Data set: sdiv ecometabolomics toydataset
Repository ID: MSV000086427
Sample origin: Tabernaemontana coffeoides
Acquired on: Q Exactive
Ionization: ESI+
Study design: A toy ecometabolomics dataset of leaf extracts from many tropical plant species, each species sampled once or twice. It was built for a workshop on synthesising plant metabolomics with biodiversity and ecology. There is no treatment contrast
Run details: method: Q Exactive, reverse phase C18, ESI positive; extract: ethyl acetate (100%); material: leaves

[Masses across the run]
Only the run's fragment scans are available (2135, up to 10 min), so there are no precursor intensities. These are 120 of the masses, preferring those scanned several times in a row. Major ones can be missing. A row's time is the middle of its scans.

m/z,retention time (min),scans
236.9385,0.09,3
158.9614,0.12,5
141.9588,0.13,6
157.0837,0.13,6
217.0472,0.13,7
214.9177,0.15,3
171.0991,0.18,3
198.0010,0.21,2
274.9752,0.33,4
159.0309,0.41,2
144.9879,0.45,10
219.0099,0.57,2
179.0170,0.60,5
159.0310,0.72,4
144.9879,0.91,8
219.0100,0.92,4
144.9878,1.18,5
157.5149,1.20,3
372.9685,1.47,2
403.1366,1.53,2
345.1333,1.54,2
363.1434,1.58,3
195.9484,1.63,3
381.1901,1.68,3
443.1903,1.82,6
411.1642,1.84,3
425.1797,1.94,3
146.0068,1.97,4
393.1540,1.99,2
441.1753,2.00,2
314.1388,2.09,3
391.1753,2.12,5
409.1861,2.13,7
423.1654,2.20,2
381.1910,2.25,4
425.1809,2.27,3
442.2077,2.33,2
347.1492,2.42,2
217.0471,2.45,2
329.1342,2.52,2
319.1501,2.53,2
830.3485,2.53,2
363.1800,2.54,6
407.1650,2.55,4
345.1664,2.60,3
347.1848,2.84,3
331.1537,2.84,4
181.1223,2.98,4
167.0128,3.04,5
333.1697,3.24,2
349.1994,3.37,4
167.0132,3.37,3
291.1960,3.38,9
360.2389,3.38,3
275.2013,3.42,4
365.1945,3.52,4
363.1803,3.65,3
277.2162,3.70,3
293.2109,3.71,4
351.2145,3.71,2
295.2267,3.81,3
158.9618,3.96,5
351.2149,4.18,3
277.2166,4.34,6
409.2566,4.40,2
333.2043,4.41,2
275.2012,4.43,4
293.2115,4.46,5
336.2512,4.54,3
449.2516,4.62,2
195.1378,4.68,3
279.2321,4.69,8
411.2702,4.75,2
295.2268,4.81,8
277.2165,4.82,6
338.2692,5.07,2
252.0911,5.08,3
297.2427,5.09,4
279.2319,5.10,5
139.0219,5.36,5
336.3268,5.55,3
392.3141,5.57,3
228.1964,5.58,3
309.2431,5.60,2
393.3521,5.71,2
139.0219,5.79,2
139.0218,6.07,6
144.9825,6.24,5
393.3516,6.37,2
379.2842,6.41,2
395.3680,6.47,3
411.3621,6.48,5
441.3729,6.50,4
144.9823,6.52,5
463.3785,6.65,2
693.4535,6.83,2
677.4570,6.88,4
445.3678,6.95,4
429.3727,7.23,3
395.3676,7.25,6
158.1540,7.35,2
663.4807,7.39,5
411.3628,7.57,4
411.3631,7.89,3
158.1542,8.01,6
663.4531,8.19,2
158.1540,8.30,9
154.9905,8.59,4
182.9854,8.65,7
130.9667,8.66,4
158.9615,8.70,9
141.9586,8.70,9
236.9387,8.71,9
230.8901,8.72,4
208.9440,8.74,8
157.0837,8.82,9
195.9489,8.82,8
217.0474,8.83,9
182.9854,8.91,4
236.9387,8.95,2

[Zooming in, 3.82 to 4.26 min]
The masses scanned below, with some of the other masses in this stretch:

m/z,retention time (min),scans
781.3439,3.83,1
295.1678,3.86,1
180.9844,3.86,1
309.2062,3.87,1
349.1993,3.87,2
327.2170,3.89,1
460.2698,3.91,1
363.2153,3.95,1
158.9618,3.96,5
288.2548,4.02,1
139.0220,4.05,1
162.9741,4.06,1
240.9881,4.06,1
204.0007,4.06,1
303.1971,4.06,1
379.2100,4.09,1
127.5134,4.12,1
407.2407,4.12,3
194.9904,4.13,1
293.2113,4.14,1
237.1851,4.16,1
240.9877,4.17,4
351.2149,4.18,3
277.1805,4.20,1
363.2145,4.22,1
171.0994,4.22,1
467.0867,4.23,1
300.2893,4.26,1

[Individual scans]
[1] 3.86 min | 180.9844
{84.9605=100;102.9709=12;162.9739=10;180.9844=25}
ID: Likely inorganic or metal-containing ion.

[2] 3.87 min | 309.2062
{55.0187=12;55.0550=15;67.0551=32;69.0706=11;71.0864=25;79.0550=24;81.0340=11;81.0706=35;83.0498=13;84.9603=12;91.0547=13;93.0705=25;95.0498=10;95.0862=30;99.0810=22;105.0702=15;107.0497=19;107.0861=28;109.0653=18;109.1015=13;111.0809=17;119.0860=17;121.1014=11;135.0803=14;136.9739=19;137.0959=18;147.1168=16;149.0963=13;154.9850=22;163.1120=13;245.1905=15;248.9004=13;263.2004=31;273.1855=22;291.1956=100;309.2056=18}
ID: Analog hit: FA 18:2;O3 | [M+H-2H2O]+ | delta +15.9949 | +O. That gives C18H29O4+. The formula is firmer than the structure.
Peaks:
55.0187 = C3H3O+
55.0550 = C4H7+
67.0551 = C5H7+
69.0706 = C5H9+
79.0550 = C6H7+
81.0706 = C6H9+
83.0498 = C5H7O+
91.0547 = C7H7+
93.0705 = C7H9+
95.0498 = C6H7O+
95.0862 = C7H11+
99.0810 = C6H11O+
105.0702 = C8H9+
107.0497 = C7H7O+
107.0861 = C8H11+
109.0653 = C7H9O+
109.1015 = C8H13+
111.0809 = C7H11O+
119.0860 = C9H11+
121.1014 = C9H13+
135.0803 = C9H11O+
137.0959 = C9H13O+
147.1168 = C11H15+
149.0963 = C10H13O+
163.1120 = C11H15O+
245.1905 = C17H25O+
263.2004 = C17H27O2+
273.1855 = C18H25O2+
291.1956 = C18H27O3+
309.2056 = precursor

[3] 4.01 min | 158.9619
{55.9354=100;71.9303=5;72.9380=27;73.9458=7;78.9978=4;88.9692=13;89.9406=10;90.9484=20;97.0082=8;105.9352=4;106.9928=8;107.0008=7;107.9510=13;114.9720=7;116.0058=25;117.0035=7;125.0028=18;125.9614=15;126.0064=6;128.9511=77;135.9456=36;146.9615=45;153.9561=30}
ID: Likely salt cluster ion.

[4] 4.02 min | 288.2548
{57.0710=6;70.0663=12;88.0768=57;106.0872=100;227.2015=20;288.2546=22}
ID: Neutral formula C16H33NO3 ([M+H]+); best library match Lauryl diethanolamide, SMILES CCCCCCCCCCCC(=O)N(CCO)CCO. Chain, branch and double-bond positions are not determined. Class: Lipids and lipid-like molecules / Fatty Acyls.
Peaks:
57.0710 = C4H9+
70.0663 = C4H8N+
88.0768 = C4H10NO+
106.0872 = C4H12NO2+
227.2015 = C14H27O2+
288.2546 = precursor

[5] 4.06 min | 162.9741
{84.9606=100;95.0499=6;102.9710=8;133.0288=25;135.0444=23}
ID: Reads as calcium adduct ion (CaC3H7O3S+).

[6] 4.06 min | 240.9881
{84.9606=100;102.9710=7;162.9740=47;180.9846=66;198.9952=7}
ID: Likely inorganic or metal-containing ion.

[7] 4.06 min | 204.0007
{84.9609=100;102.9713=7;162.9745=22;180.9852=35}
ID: Likely inorganic or metal-containing ion.

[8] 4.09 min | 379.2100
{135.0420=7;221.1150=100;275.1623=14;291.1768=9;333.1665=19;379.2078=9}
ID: Ion formula C21H31O6+; adduct and structure open. A better scan would help confirm this. Some main peaks are unassigned, so the spectrum may be mixed.

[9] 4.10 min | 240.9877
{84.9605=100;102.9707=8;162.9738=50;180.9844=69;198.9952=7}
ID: Likely inorganic or metal-containing ion.

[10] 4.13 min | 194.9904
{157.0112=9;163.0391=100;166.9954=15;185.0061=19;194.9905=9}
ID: Reads as calcium adduct ion (CaC6H7N2OS+).

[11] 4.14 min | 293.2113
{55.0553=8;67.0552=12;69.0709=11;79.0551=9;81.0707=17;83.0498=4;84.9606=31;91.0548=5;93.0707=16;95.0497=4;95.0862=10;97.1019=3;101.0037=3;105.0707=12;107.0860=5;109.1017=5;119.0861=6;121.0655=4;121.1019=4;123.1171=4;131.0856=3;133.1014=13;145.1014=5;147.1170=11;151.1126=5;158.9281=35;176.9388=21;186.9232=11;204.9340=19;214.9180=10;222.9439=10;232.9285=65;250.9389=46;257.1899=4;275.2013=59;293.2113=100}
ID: Ion formula C18H29O3+; adduct and structure open.

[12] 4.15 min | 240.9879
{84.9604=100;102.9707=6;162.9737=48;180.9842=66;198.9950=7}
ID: Likely inorganic or metal-containing ion.

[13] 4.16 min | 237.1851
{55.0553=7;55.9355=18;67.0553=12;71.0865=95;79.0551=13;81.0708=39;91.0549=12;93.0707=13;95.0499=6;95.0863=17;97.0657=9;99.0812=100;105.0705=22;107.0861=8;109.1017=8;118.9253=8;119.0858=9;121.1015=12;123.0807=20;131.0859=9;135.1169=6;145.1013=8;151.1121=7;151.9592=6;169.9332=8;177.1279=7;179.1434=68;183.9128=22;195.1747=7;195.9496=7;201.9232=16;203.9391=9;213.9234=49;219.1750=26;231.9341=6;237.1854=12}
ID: Likely formula C15H24O2 ([M+H]+, ion C15H25O2+).
Peaks:
55.0553 = C4H7+
67.0553 = C5H7+
71.0865 = C5H11+
79.0551 = C6H7+
81.0708 = C6H9+
91.0549 = C7H7+
93.0707 = C7H9+
95.0499 = C6H7O+
95.0863 = C7H11+
97.0657 = C6H9O+
99.0812 = C6H11O+
105.0705 = C8H9+
107.0861 = C8H11+
109.1017 = C8H13+
119.0858 = C9H11+
121.1015 = C9H13+
123.0807 = C8H11O+
135.1169 = C10H15+
151.1121 = C10H15O+
177.1279 = C12H17O+
179.1434 = C12H19O+
195.1747 = C13H23O+
219.1750 = C15H23O+
237.1854 = precursor

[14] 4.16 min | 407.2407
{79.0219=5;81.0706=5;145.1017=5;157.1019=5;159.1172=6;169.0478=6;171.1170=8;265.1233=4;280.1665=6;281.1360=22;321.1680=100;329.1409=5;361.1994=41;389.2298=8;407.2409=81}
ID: Best ion formula, uncertain: C21H36NaO6+.
Peaks:
81.0706 = C6H9+
145.1017 = C11H13+
157.1019 = C12H13+
159.1172 = C12H15+
169.0478 = C6H10NaO4+
171.1170 = C13H15+
281.1360 = C13H22NaO5+
321.1680 = C16H26NaO5+
361.1994 = C19H30NaO5+
389.2298 = C21H34NaO5+
407.2409 = precursor

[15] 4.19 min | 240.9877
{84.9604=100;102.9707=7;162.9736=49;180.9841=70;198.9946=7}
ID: Likely inorganic or metal-containing ion.

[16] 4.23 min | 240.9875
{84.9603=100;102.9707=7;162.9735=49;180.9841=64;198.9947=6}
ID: Likely inorganic or metal-containing ion.

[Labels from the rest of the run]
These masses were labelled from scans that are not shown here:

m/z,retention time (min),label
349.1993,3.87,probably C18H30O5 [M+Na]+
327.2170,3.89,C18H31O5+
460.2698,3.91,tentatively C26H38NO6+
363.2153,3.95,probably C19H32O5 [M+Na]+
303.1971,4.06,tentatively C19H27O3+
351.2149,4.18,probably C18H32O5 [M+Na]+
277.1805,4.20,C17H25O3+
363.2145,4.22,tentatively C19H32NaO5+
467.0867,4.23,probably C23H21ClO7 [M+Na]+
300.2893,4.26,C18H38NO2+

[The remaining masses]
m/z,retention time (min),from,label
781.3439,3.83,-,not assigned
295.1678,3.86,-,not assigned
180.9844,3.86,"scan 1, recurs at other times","probably an inorganic or metal-containing ion (perhaps background, or a peak's tail)"
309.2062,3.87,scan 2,C18H29O4+
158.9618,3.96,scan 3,probably a salt cluster ion
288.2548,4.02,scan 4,"putatively Lauryl diethanolamide or an isomer, C16H33NO3 [M+H]+, usually a lab contaminant"
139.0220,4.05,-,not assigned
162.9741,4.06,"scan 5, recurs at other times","probably a calcium adduct ion (perhaps background, or a peak's tail)"
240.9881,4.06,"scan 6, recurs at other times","probably an inorganic or metal-containing ion (perhaps background, or a peak's tail)"
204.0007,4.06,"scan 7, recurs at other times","probably an inorganic or metal-containing ion (perhaps background, or a peak's tail)"
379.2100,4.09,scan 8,probably C21H31O6+ (the spectrum may be mixed)
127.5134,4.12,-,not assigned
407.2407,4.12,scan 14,tentatively C21H36NaO6+
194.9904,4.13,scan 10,probably a calcium adduct ion
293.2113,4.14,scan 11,probably C18H29O3+
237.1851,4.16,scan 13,probably C15H24O2 [M+H]+
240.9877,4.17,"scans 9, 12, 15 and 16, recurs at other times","probably an inorganic or metal-containing ion (perhaps background, or a peak's tail)"
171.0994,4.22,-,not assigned